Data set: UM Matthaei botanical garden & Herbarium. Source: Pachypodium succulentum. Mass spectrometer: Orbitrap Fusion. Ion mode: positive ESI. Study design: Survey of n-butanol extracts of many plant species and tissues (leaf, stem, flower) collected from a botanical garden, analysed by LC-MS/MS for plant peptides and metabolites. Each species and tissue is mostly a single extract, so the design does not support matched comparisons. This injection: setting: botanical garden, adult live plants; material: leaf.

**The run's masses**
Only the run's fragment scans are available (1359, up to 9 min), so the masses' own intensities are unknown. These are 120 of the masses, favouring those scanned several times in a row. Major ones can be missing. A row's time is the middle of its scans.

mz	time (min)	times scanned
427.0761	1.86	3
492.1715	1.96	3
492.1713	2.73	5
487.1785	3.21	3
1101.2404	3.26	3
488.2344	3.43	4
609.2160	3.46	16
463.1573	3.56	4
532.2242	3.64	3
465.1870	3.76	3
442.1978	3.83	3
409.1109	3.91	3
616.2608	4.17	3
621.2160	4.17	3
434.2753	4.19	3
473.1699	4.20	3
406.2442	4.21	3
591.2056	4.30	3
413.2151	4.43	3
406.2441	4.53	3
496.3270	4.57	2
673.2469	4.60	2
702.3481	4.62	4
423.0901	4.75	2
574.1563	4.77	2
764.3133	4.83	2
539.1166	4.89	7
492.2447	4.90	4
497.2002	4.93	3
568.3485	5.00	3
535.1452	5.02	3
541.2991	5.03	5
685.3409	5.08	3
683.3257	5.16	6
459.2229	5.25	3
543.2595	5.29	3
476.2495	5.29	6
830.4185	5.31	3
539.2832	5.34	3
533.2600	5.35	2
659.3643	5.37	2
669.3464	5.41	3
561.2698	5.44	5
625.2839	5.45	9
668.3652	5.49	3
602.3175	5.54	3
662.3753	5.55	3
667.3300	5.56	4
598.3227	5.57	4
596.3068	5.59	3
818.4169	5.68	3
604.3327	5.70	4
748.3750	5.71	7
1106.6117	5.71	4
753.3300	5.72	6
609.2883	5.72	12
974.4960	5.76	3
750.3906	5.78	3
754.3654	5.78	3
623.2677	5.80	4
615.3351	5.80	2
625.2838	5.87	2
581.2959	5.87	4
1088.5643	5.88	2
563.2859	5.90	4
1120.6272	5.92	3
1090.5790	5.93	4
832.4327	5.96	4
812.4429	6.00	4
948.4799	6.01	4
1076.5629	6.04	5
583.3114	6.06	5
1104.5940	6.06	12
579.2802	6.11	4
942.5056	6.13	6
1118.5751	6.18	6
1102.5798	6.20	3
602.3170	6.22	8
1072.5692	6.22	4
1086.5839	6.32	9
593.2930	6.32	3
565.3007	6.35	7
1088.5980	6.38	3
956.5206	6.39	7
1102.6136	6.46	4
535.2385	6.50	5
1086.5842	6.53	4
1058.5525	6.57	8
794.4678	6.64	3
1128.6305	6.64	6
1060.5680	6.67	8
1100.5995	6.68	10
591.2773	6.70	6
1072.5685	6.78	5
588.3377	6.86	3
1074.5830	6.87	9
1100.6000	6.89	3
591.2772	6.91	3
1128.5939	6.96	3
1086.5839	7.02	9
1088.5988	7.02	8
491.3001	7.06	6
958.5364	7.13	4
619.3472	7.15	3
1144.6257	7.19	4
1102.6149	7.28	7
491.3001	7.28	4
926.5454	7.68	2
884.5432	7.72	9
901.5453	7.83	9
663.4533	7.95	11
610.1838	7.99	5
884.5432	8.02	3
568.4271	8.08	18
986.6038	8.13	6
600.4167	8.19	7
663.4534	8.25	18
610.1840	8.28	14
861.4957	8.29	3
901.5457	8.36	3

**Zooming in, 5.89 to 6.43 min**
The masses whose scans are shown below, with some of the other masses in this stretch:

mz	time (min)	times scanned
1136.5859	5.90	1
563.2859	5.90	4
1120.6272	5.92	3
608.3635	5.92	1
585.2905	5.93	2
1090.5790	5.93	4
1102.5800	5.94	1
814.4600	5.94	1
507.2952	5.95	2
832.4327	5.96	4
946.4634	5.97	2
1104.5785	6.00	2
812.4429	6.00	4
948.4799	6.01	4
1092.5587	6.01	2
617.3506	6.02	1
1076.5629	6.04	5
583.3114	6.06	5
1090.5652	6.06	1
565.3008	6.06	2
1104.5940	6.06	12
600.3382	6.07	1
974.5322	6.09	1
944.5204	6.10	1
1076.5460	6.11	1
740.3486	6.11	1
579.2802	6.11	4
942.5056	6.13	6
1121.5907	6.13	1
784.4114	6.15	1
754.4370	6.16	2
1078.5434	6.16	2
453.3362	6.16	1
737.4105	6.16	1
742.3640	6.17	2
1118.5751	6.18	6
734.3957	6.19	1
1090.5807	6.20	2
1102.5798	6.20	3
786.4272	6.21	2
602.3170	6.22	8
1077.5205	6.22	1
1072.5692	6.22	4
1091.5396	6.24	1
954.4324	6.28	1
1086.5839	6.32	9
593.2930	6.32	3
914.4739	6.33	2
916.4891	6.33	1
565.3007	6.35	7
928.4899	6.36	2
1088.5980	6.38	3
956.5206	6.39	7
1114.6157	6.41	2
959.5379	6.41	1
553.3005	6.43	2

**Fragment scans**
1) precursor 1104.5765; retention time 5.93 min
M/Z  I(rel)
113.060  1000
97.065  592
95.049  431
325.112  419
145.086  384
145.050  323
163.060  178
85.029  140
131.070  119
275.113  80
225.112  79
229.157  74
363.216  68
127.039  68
Ion C54H88NO22+, likely [M+NH4]+ of C54H84O22; structure open. What was isolated is the M+2 isotope of that ion.

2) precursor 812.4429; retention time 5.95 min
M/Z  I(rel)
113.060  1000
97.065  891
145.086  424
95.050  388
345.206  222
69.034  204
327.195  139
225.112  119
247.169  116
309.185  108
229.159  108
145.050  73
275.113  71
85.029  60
Ion C41H66NO15+, likely [M+NH4]+ of C41H62O15; structure open.
Annotated peaks:
  345.206: C21H29O4+
  327.195: C21H27O3+
  309.185: C21H25O2+
  275.113: C12H19O7+
  247.169: C16H23O2+
  229.159: C16H21O+
  225.112: C12H17O4+
  145.086: C7H13O3+
  145.050: C6H9O4+
  113.060: C6H9O2+
  97.065: C6H9O+
  95.050: C6H7O+
  85.029: C4H5O2+
  69.034: C4H5O+

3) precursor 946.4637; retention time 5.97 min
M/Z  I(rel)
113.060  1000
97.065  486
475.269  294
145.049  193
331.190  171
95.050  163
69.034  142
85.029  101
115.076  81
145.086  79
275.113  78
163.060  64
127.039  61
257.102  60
Ion C45H72NO20+, likely [M+NH4]+ of C45H68O20; structure open.
Annotated peaks:
  475.269: C27H39O7+
  331.190: C20H27O4+
  275.113: C12H19O7+
  257.102: C12H17O6+
  163.060: C6H11O5+
  145.086: C7H13O3+
  145.049: C6H9O4+
  127.039: C6H7O3+
  115.076: C6H11O2+
  113.060: C6H9O2+
  97.065: C6H9O+
  95.050: C6H7O+
  85.029: C4H5O2+
  69.034: C4H5O+

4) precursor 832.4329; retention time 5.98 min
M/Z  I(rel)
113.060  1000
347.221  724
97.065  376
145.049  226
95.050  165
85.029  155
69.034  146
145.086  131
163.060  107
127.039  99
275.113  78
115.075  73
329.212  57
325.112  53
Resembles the [M+NH4]+ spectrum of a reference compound (COC1CC(OC2CCC3(C)C(=CCC4C3CCC3(C)C(C5=CC(=O)OC5)CCC43O)C2)OC(C)C1OC1OC(COC2OC(CO)C(O)C(O)C2O)C(O)C(O)C1O, m/z 858.4482); the precursor differs by -C2H2. So [M+NH4]+ of C40H62O17. Reads as C2H2 fewer. The scaffold is a hypothesis.
Annotated peaks:
  347.221: C21H31O4+
  329.212: C21H29O3+
  325.112: C12H21O10+
  275.113: C12H19O7+
  163.060: C6H11O5+
  145.086: C7H13O3+
  145.049: C6H9O4+
  127.039: C6H7O3+
  113.060: C6H9O2+
  97.065: C6H9O+
  95.050: C6H7O+
  85.029: C4H5O2+
  69.034: C4H5O+

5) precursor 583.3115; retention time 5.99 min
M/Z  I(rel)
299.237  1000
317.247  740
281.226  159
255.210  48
Ion C30H47O11+, likely [M+H]+ of C30H46O11; structure open. Class: Steroids and steroid derivatives.
Annotated peaks:
  317.247: C21H33O2+
  299.237: C21H31O+
  281.226: C21H29+
  255.210: C19H27+

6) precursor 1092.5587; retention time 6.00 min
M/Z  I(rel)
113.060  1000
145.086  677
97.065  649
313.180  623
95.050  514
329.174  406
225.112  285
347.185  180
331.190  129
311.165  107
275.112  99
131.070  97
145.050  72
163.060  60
Ion C52H86NO23+, likely [M+NH4]+ of C52H82O23; structure open. Class: Steroids and steroid derivatives.
Annotated peaks:
  347.185: C20H27O5+
  331.190: C20H27O4+
  329.174: C20H25O4+
  313.180: C20H25O3+
  311.165: C20H23O3+
  275.112: C12H19O7+
  225.112: C12H17O4+
  163.060: C6H11O5+
  145.086: C7H13O3+
  145.050: C6H9O4+
  131.070: C6H11O3+
  113.060: C6H9O2+
  97.065: C6H9O+
  95.050: C6H7O+

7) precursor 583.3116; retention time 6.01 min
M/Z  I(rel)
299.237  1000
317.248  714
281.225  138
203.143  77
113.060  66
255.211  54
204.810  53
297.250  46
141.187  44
Ion C30H47O11+, likely [M+H]+ of C30H46O11; structure open.
Annotated peaks:
  317.248: C21H33O2+
  299.237: C21H31O+
  255.211: C19H27+
  203.143: C14H19O+
  113.060: C6H9O2+

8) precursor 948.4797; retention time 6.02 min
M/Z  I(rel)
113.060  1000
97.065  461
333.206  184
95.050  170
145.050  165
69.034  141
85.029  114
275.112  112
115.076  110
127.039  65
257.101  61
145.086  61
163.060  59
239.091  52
Ion C45H74NO20+, likely [M+NH4]+ of C45H70O20; structure open.
Annotated peaks:
  333.206: C20H29O4+
  275.112: C12H19O7+
  257.101: C12H17O6+
  239.091: C12H15O5+
  163.060: C6H11O5+
  145.086: C7H13O3+
  145.050: C6H9O4+
  127.039: C6H7O3+
  115.076: C6H11O2+
  113.060: C6H9O2+
  97.065: C6H9O+
  95.050: C6H7O+
  85.029: C4H5O2+
  69.034: C4H5O+

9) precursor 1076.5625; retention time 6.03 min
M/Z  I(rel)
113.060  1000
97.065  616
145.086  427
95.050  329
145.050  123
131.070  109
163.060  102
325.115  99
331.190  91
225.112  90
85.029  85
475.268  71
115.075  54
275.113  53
Ion C52H86NO22+, likely [M+NH4]+ of C52H82O22; structure open.
Annotated peaks:
  475.268: C27H39O7+
  331.190: C20H27O4+
  275.113: C12H19O7+
  225.112: C12H17O4+
  163.060: C6H11O5+
  145.086: C7H13O3+
  145.050: C6H9O4+
  131.070: C6H11O3+
  115.075: C6H11O2+
  113.060: C6H9O2+
  97.065: C6H9O+
  95.050: C6H7O+
  85.029: C4H5O2+

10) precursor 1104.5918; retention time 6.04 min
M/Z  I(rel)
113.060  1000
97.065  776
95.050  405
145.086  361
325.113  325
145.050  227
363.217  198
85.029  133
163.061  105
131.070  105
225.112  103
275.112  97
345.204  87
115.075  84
Ion C54H90NO22+, likely [M+NH4]+ of C54H86O22; structure open.
Annotated peaks:
  363.217: C21H31O5+
  325.113: C12H21O10+
  275.112: C12H19O7+
  225.112: C12H17O4+
  163.061: C6H11O5+
  145.086: C7H13O3+
  145.050: C6H9O4+
  131.070: C6H11O3+
  115.075: C6H11O2+
  113.060: C6H9O2+
  97.065: C6H9O+
  95.050: C6H7O+
  85.029: C4H5O2+

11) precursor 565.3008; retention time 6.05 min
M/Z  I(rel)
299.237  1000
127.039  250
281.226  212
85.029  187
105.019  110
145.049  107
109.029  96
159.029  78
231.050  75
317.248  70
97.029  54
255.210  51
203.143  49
Appears at about the same time as scan 5, and together they fit one molecule, C30H46O11, as [M+H]+ there and [M+H-H2O]+ here. So this ion is probably C30H45O10+.
Structure candidates for C30H44O10 [M+H]+, most likely first:
  0.19 CC(=O)C1CCC2C3CC=C4CC(OC5OC(COC(=O)CC(=O)O)C(O)C(O)C5O)CCC4(C)C3CCC12C (in silico)
  0.81 not listed
Annotated peaks:
  317.248: C21H33O2+
  299.237: C21H31O+
  281.226: C21H29+
  255.210: C19H27+
  231.050: C9H11O7+
  203.143: C14H19O+
  159.029: C6H7O5+
  145.049: C6H9O4+
  127.039: C6H7O3+
  109.029: C6H5O2+
  105.019: C3H5O4+
  97.029: C5H5O2+
  85.029: C4H5O2+

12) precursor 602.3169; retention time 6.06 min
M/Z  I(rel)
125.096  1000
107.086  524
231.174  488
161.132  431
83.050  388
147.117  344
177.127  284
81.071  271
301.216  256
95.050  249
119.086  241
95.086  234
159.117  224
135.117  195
Ion C29H48NO12+, likely [M+NH4]+ of C29H44O12; structure open.
Annotated peaks:
  301.216: C20H29O2+
  231.174: C16H23O+
  177.127: C12H17O+
  161.132: C12H17+
  159.117: C12H15+
  147.117: C11H15+
  135.117: C10H15+
  125.096: C8H13O+
  119.086: C9H11+
  107.086: C8H11+
  95.086: C7H11+
  95.050: C6H7O+
  83.050: C5H7O+
  81.071: C6H9+

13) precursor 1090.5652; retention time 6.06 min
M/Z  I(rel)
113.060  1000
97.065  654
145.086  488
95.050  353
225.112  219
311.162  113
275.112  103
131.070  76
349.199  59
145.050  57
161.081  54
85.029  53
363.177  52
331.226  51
By mass alone: 131.070 C6H11O3+, 113.060 C6H9O2+, 97.065 C6H9O+, 95.050 C6H7O+, 85.029 C4H5O2+.

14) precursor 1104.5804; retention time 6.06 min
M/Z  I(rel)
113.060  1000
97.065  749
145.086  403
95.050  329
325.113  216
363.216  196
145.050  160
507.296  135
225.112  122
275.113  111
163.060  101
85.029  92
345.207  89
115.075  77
Ion C54H88NO22+, likely [M+NH4]+ of C54H84O22; structure open. What was isolated is the M+2 isotope of that ion.

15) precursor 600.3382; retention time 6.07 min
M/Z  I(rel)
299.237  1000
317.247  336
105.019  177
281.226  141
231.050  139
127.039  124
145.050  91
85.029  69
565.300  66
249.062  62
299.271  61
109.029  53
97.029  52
Appears at about the same time as scan 5, and together they fit one molecule, C30H46O11, as [M+H]+ there and [M+NH4]+ here. That would make the ion C30H50NO11+.
Annotated peaks:
  565.300: C30H45O10+
  317.247: C21H33O2+
  299.237: C21H31O+
  281.226: C21H29+
  249.062: C9H13O8+
  231.050: C9H11O7+
  145.050: C6H9O4+
  127.039: C6H7O3+
  109.029: C6H5O2+
  105.019: C3H5O4+
  97.029: C5H5O2+
  85.029: C4H5O2+

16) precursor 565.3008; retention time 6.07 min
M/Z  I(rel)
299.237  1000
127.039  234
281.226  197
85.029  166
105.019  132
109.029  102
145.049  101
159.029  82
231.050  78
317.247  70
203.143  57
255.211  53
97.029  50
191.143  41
Appears at about the same time as scan 5, and the two masses fit one molecule, C30H46O11, as [M+H]+ there and [M+H-H2O]+ here. That would make the ion C30H45O10+.
Structure candidates for C30H44O10 [M+H]+, most likely first:
  0.19 CC(=O)C1CCC2C3CC=C4CC(OC5OC(COC(=O)CC(=O)O)C(O)C(O)C5O)CCC4(C)C3CCC12C (in silico)
  0.81 not listed
Annotated peaks:
  317.247: C21H33O2+
  299.237: C21H31O+
  281.226: C21H29+
  255.211: C19H27+
  231.050: C9H11O7+
  203.143: C14H19O+
  191.143: C13H19O+
  159.029: C6H7O5+
  145.049: C6H9O4+
  127.039: C6H7O3+
  109.029: C6H5O2+
  105.019: C3H5O4+
  97.029: C5H5O2+
  85.029: C4H5O2+

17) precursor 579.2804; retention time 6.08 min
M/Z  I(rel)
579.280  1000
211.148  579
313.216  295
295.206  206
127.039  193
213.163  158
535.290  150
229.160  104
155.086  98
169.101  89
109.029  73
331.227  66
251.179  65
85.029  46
Ion C30H43O11+, likely [M+H]+ of C30H42O11; structure open.
Annotated peaks:
  579.280: precursor
  535.290: C29H43O9+
  331.227: C21H31O3+
  313.216: C21H29O2+
  295.206: C21H27O+
  251.179: C19H23+
  229.160: C16H21O+
  213.163: C16H21+
  211.148: C16H19+
  169.101: C13H13+
  155.086: C12H11+
  127.039: C6H7O3+
  109.029: C6H5O2+
  85.029: C4H5O2+

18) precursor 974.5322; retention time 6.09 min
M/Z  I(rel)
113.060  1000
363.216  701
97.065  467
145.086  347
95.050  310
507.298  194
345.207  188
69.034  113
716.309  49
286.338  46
Ion C48H80NO19+, likely [M+NH4]+ of C48H76O19; structure open.
Annotated peaks:
  363.216: C21H31O5+
  345.207: C21H29O4+
  145.086: C7H13O3+
  113.060: C6H9O2+
  97.065: C6H9O+
  95.050: C6H7O+
  69.034: C4H5O+

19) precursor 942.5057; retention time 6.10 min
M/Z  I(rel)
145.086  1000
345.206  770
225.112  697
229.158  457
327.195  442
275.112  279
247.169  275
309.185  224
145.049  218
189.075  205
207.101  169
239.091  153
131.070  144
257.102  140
Ion C47H76NO18+, likely [M+NH4]+ of C47H72O18; structure open.
Structure candidates for C47H72O18 [M+NH4]+, most likely first:
  0.15 COC1CC(OC2CC3=CCC4C(=O)C(c5ccoc5C)CCC4C3(C)CC2O)OC(C)C1OC1CC(OC)C(OC2CC(OC)C(OC3OC(CO)C(O)C(O)C3O)C(C)O2)C(C)O1
  0.08 COC1CC(OC2CC3=CCC4C(=O)C(C)(c5ccoc5C)CCC4C3(C)CC2O)OC(C)C1OC1CC(O)C(OC2CC(OC)C(OC3OC(CO)C(O)C(O)C3O)C(C)O2)C(C)O1
  0.77 not listed
Annotated peaks:
  345.206: C21H29O4+
  327.195: C21H27O3+
  309.185: C21H25O2+
  275.112: C12H19O7+
  257.102: C12H17O6+
  247.169: C16H23O2+
  239.091: C12H15O5+
  229.158: C16H21O+
  225.112: C12H17O4+
  207.101: C12H15O3+
  189.075: C8H13O5+
  145.086: C7H13O3+
  145.049: C6H9O4+
  131.070: C6H11O3+

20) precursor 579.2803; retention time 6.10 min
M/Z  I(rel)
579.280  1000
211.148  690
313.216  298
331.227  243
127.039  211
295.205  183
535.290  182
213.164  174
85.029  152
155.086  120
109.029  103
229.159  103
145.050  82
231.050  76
Ion C30H43O11+, likely [M+H]+ of C30H42O11; structure open. Class: Steroids and steroid derivatives.
Annotated peaks:
  579.280: precursor
  535.290: C29H43O9+
  331.227: C21H31O3+
  313.216: C21H29O2+
  295.205: C21H27O+
  231.050: C9H11O7+
  229.159: C16H21O+
  213.164: C16H21+
  211.148: C16H19+
  155.086: C12H11+
  145.050: C6H9O4+
  127.039: C6H7O3+
  109.029: C6H5O2+
  85.029: C4H5O2+

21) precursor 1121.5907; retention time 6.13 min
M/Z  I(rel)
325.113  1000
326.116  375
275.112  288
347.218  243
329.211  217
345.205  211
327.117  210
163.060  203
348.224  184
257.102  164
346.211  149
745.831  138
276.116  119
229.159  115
The ion is C54H90NO23+. What was isolated is the M+1 isotope of that ion.

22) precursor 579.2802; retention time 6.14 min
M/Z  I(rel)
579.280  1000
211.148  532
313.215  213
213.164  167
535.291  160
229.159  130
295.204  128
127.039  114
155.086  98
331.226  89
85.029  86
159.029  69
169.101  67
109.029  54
Ion C30H43O11+, likely [M+H]+ of C30H42O11; structure open.
Annotated peaks:
  579.280: precursor
  535.291: C29H43O9+
  331.226: C21H31O3+
  313.215: C21H29O2+
  295.204: C21H27O+
  229.159: C16H21O+
  213.164: C16H21+
  211.148: C16H19+
  169.101: C13H13+
  159.029: C6H7O5+
  155.086: C12H11+
  127.039: C6H7O3+
  109.029: C6H5O2+
  85.029: C4H5O2+

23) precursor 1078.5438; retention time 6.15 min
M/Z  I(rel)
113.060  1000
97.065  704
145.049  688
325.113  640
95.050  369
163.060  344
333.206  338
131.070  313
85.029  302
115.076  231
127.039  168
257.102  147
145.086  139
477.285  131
Ion C51H84NO23+, likely [M+NH4]+ of C51H80O23; structure open.
Annotated peaks:
  477.285: C27H41O7+
  333.206: C20H29O4+
  325.113: C12H21O10+
  257.102: C12H17O6+
  163.060: C6H11O5+
  145.086: C7H13O3+
  145.049: C6H9O4+
  131.070: C6H11O3+
  127.039: C6H7O3+
  115.076: C6H11O2+
  113.060: C6H9O2+
  97.065: C6H9O+
  95.050: C6H7O+
  85.029: C4H5O2+

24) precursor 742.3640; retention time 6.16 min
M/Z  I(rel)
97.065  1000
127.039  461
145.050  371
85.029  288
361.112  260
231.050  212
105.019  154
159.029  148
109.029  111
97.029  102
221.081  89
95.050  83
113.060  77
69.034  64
Ion C36H56NO15+, likely [M+NH4]+ of C36H52O15; structure open.
Annotated peaks:
  361.112: C15H21O10+
  231.050: C9H11O7+
  221.081: C12H13O4+
  159.029: C6H7O5+
  145.050: C6H9O4+
  127.039: C6H7O3+
  113.060: C6H9O2+
  109.029: C6H5O2+
  105.019: C3H5O4+
  97.065: C6H9O+
  97.029: C5H5O2+
  95.050: C6H7O+
  85.029: C4H5O2+
  69.034: C4H5O+

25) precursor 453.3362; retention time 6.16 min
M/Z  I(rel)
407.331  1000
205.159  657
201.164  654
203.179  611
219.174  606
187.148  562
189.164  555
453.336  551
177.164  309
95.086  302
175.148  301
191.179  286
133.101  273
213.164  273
The ion is C30H45O3+. Class: Prenol lipids.
Annotated peaks:
  453.336: precursor
  407.331: C29H43O+
  219.174: C15H23O+
  213.164: C16H21+
  205.159: C14H21O+
  203.179: C15H23+
  201.164: C15H21+
  191.179: C14H23+
  189.164: C14H21+
  187.148: C14H19+
  177.164: C13H21+
  175.148: C13H19+
  133.101: C10H13+
  95.086: C7H11+

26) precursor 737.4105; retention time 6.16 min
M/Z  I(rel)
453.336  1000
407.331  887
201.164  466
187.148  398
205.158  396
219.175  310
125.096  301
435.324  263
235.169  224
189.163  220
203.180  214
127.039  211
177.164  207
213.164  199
Ion C39H61O13+, likely [M+H]+ of C39H60O13; structure open.
Annotated peaks:
  453.336: C30H45O3+
  435.324: C30H43O2+
  407.331: C29H43O+
  235.169: C15H23O2+
  219.175: C15H23O+
  213.164: C16H21+
  205.158: C14H21O+
  203.180: C15H23+
  201.164: C15H21+
  189.163: C14H21+
  187.148: C14H19+
  177.164: C13H21+
  127.039: C6H7O3+
  125.096: C8H13O+

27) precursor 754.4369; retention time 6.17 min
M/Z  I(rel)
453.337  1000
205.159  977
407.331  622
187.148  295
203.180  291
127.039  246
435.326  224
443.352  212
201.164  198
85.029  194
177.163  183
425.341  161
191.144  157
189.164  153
Comes out with scan 26, and the two masses fit one molecule, C39H60O13, as [M+H]+ there and [M+NH4]+ here. The ion is then C39H64NO13+.
Annotated peaks:
  453.337: C30H45O3+
  443.352: C29H47O3+
  435.326: C30H43O2+
  425.341: C29H45O2+
  407.331: C29H43O+
  205.159: C14H21O+
  203.180: C15H23+
  201.164: C15H21+
  191.144: C13H19O+
  189.164: C14H21+
  187.148: C14H19+
  177.163: C13H21+
  127.039: C6H7O3+
  85.029: C4H5O2+

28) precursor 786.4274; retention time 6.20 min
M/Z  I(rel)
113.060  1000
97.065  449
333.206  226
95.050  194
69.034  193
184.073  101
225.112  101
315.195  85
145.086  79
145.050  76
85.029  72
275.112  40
Ion C39H64NO15+, likely [M+NH4]+ of C39H60O15; structure open.
Annotated peaks:
  333.206: C20H29O4+
  315.195: C20H27O3+
  275.112: C12H19O7+
  225.112: C12H17O4+
  145.086: C7H13O3+
  145.050: C6H9O4+
  113.060: C6H9O2+
  97.065: C6H9O+
  95.050: C6H7O+
  85.029: C4H5O2+
  69.034: C4H5O+

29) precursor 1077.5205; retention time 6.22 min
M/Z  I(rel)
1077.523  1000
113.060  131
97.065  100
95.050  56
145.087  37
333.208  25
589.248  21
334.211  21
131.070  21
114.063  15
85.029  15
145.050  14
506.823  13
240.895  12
Ion C53H82NaO21+, likely [M+Na]+ of C53H82O21; structure open. This ion alone may not settle the call.
Annotated peaks:
  1077.523: precursor
  333.208: C20H29O4+
  145.087: C7H13O3+
  145.050: C6H9O4+
  131.070: C6H11O3+
  113.060: C6H9O2+
  97.065: C6H9O+
  95.050: C6H7O+
  85.029: C4H5O2+

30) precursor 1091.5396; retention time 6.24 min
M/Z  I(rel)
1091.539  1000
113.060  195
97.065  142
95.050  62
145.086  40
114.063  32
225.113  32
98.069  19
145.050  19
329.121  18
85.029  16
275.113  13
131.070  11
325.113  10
Ion C54H84NaO21+, likely [M+Na]+ of C54H84O21; structure open. This ion alone may not settle the call.
Annotated peaks:
  1091.539: precursor
  329.121: C13H22NaO8+
  325.113: C12H21O10+
  275.113: C12H19O7+
  225.113: C12H17O4+
  145.086: C7H13O3+
  145.050: C6H9O4+
  131.070: C6H11O3+
  113.060: C6H9O2+
  97.065: C6H9O+
  95.050: C6H7O+
  85.029: C4H5O2+

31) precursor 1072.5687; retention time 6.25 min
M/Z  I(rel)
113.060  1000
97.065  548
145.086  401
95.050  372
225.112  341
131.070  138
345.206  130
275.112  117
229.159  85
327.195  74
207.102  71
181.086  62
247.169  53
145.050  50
Appears at about the same time as scan 29, and the two masses fit one molecule, C53H82O21, as [M+Na]+ there and [M+NH4]+ here. So this ion is probably C53H86NO21+.
Annotated peaks:
  345.206: C21H29O4+
  327.195: C21H27O3+
  275.112: C12H19O7+
  247.169: C16H23O2+
  229.159: C16H21O+
  225.112: C12H17O4+
  207.102: C12H15O3+
  181.086: C10H13O3+
  145.086: C7H13O3+
  145.050: C6H9O4+
  131.070: C6H11O3+
  113.060: C6H9O2+
  97.065: C6H9O+
  95.050: C6H7O+

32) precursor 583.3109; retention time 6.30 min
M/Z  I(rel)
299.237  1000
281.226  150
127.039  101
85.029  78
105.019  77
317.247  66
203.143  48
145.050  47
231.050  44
Ion C30H47O11+, likely [M+H]+ of C30H46O11; structure open.
Structure candidates for C30H46O11 [M+H]+, most likely first:
  0.15 CC(=O)C1CCC2(O)C3CCC4CC(OC5OC(COC(=O)CC(=O)O)C(O)C(O)C5O)CCC4(C)C3CCC12C (in silico)
  0.85 not listed
Annotated peaks:
  317.247: C21H33O2+
  299.237: C21H31O+
  281.226: C21H29+
  231.050: C9H11O7+
  203.143: C14H19O+
  145.050: C6H9O4+
  127.039: C6H7O3+
  105.019: C3H5O4+
  85.029: C4H5O2+

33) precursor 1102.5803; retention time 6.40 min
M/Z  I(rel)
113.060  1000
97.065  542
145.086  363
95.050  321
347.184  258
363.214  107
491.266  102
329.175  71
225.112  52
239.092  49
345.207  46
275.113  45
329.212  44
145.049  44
Ion C54H88NO22+, likely [M+NH4]+ of C54H84O22; structure open.
Structure candidates for C54H84O22 [M+NH4]+, most likely first:
  0.10 COC1CC(OC2CCC3(C)C(=CCC4C(=O)OC5COC6(C)OC=C(CCC43)C56)C2)OC(C)C1OC1CC(O)C(OC2CC(OC)C(OC3CC(OC)C(OC4OC(CO)C(O)C(O)C4O)C(C)O3)C(C)O2)C(C)O1
  0.90 not listed
Annotated peaks:
  491.266: C27H39O8+
  347.184: C20H27O5+
  345.207: C21H29O4+
  329.212: C21H29O3+
  329.175: C20H25O4+
  275.113: C12H19O7+
  239.092: C12H15O5+
  225.112: C12H17O4+
  145.086: C7H13O3+
  145.049: C6H9O4+
  113.060: C6H9O2+
  97.065: C6H9O+
  95.050: C6H7O+

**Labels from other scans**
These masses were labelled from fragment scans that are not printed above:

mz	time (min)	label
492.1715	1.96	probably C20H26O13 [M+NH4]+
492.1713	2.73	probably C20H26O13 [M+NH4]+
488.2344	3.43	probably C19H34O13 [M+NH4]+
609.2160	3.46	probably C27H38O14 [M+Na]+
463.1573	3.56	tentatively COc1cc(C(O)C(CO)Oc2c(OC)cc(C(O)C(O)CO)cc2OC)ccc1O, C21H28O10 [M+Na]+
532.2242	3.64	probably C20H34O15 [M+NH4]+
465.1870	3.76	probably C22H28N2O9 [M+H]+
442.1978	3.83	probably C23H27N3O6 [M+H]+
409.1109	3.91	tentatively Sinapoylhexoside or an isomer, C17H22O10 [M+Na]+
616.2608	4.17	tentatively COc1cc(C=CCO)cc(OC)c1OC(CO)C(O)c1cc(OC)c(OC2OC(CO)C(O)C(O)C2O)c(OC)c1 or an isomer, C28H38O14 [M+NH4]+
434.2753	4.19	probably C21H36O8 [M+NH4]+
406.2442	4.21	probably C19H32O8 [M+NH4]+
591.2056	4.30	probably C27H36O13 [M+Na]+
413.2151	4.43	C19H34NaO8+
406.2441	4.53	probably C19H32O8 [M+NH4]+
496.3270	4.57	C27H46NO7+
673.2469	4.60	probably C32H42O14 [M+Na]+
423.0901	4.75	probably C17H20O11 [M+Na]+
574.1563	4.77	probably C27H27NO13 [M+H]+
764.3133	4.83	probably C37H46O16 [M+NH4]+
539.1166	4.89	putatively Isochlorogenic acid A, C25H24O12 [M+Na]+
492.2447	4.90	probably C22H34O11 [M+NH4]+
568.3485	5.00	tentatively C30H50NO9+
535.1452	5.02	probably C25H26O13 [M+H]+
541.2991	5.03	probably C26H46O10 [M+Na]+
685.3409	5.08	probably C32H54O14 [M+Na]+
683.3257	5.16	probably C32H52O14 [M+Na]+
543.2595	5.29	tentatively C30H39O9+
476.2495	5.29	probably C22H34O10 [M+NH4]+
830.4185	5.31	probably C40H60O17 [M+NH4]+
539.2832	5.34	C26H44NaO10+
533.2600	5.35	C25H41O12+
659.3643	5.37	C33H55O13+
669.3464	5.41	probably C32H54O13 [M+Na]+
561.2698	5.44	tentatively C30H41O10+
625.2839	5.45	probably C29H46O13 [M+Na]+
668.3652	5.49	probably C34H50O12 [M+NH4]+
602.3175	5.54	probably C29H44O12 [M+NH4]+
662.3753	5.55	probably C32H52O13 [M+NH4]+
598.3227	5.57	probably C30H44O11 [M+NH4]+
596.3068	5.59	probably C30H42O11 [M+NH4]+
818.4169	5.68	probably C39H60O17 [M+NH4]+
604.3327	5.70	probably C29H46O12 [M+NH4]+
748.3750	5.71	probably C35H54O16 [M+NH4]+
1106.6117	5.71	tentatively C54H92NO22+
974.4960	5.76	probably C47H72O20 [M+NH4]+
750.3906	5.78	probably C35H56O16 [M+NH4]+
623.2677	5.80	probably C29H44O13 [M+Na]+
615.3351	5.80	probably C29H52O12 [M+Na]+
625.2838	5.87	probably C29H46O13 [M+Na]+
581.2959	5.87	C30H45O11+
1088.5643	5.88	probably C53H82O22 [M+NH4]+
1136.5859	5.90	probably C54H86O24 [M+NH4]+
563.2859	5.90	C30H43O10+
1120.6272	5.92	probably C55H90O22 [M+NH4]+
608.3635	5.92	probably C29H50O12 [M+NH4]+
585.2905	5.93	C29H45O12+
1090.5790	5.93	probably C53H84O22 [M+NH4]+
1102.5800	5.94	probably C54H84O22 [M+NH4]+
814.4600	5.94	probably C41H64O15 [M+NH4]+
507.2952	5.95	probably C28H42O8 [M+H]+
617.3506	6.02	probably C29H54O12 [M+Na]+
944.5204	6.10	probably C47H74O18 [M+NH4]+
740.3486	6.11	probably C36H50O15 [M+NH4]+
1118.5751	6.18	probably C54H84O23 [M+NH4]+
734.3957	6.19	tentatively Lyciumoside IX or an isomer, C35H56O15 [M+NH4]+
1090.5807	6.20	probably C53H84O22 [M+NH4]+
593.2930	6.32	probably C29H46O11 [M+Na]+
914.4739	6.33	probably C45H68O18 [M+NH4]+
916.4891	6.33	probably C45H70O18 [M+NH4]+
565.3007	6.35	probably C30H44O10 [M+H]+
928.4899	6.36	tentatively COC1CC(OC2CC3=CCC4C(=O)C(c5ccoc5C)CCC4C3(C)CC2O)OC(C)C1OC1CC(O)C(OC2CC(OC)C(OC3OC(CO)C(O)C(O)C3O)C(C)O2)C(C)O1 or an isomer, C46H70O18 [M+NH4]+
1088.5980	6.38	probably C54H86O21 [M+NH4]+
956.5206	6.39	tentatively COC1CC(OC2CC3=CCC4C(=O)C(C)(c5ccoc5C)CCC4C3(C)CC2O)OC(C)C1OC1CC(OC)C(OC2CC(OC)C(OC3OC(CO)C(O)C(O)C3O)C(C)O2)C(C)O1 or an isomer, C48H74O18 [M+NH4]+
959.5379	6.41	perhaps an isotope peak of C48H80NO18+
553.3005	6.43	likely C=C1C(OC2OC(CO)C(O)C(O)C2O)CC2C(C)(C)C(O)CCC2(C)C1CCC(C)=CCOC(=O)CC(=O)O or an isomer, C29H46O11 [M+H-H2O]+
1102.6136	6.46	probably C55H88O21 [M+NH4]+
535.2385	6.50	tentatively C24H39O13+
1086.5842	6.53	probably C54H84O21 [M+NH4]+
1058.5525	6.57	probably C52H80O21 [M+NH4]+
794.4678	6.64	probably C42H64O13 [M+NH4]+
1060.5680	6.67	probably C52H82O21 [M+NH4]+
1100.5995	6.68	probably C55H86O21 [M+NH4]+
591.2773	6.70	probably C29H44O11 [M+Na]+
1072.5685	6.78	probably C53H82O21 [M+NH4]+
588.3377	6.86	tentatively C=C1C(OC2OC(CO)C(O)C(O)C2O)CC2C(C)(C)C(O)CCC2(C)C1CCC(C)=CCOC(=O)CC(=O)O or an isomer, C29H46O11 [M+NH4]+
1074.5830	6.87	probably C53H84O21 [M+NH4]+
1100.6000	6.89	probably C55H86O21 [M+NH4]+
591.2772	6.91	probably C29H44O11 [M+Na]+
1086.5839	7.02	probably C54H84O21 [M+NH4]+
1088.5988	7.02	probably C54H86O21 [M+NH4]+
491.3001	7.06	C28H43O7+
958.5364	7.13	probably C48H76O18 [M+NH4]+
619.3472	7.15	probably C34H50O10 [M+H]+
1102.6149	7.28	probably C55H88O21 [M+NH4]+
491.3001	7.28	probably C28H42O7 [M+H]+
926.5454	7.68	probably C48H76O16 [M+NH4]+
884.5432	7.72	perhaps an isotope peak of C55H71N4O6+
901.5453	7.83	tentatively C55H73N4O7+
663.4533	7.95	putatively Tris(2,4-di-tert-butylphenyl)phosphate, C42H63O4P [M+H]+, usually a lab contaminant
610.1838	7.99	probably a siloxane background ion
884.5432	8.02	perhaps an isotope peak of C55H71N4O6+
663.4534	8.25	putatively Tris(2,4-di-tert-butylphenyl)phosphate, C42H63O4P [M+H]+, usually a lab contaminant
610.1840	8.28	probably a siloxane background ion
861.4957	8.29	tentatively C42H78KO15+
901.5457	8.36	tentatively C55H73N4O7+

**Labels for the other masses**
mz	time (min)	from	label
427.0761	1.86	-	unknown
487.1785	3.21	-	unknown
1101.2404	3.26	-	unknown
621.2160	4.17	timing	probably [M+Na]+ of the molecule that gives 616.2608 (C28H38O14)
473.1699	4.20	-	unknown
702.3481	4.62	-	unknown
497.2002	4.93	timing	probably [M+Na]+ of the molecule that gives 492.2447 (C22H34O11)
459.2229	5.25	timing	probably [M+H]+ of the molecule that gives 476.2495 (C22H34O10)
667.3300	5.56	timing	probably [M+Na]+ of the molecule that gives 662.3753 (C32H52O13)
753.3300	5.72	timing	probably [M+Na]+ of the molecule that gives 748.3750 (C35H54O16)
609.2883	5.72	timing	probably [M+Na]+ of the molecule that gives 604.3327 (C29H46O12)
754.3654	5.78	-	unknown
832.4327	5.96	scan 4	probably C40H62O17 [M+NH4]+
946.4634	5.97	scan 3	probably C45H68O20 [M+NH4]+
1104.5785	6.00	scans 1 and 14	perhaps an isotope peak of C54H88NO22+
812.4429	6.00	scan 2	probably C41H62O15 [M+NH4]+
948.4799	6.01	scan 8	probably C45H70O20 [M+NH4]+
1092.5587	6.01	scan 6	probably C52H82O23 [M+NH4]+
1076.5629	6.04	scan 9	probably C52H82O22 [M+NH4]+
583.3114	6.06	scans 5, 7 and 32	probably C30H46O11 [M+H]+
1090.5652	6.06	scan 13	unknown
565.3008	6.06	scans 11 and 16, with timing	probably [M+H-H2O]+ of the molecule that gives 583.3114 (C30H46O11)
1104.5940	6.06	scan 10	probably C54H86O22 [M+NH4]+
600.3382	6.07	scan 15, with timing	probably [M+NH4]+ of the molecule that gives 583.3114 (C30H46O11)
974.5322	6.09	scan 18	probably C48H76O19 [M+NH4]+
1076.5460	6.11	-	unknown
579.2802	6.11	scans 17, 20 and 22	probably C30H42O11 [M+H]+
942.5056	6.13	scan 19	probably C47H72O18 [M+NH4]+
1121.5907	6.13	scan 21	perhaps an isotope peak of C54H90NO23+
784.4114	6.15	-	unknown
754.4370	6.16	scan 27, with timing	probably [M+NH4]+ of the molecule that gives 737.4105 (C39H60O13)
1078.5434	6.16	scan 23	probably C51H80O23 [M+NH4]+
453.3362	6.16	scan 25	C30H45O3+
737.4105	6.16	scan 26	probably C39H60O13 [M+H]+
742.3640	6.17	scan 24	probably C36H52O15 [M+NH4]+
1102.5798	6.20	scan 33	probably C54H84O22 [M+NH4]+
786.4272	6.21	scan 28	probably C39H60O15 [M+NH4]+
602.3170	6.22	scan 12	probably C29H44O12 [M+NH4]+
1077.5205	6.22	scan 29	probably C53H82O21 [M+Na]+
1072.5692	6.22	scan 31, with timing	probably [M+NH4]+ of the molecule that gives 1077.5205 (C53H82O21)
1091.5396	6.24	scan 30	probably C54H84O21 [M+Na]+
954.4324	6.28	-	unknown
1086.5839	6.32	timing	probably [M+NH4]+ of the molecule that gives 1091.5396 (C54H84O21)
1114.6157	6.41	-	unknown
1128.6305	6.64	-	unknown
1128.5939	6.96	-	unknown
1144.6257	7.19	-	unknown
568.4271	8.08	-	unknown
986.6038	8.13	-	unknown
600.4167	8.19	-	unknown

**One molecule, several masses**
- At 4.17 min, 2 masses probably come from one molecule, tentatively COc1cc(C=CCO)cc(OC)c1OC(CO)C(O)c1cc(OC)c(OC2OC(CO)C(O)C(O)C2O)c(OC)c1 or an isomer (C28H38O14): 616.2608 [M+NH4]+ and 621.2160 [M+Na]+.
- At 4.90 min, 2 masses probably come from one molecule, C22H34O11: 492.2447 [M+NH4]+ and 497.2002 [M+Na]+.
- At 5.29 min, 2 masses probably come from one molecule, C22H34O10: 476.2495 [M+NH4]+ and 459.2229 [M+H]+.
- At 5.55 min, 2 masses probably come from one molecule, C32H52O13: 662.3753 [M+NH4]+ and 667.3300 [M+Na]+.
- At 5.70 min, 2 masses probably come from one molecule, C29H46O12: 604.3327 [M+NH4]+ and 609.2883 [M+Na]+.
- At 5.71 min, 2 masses probably come from one molecule, C35H54O16: 748.3750 [M+NH4]+ and 753.3300 [M+Na]+.
- At 6.06 min, 3 masses probably come from one molecule, C30H46O11: 583.3114 [M+H]+, 600.3382 [M+NH4]+ and 565.3008 [M+H-H2O]+.
- At 6.16 min, 2 masses probably come from one molecule, C39H60O13: 737.4105 [M+H]+ and 754.4370 [M+NH4]+.
- At 6.22 min, 2 masses probably come from one molecule, C53H82O21: 1077.5205 [M+Na]+ and 1072.5692 [M+NH4]+.
- At 6.24 min, 2 masses probably come from one molecule, C54H84O21: 1091.5396 [M+Na]+ and 1086.5839 [M+NH4]+.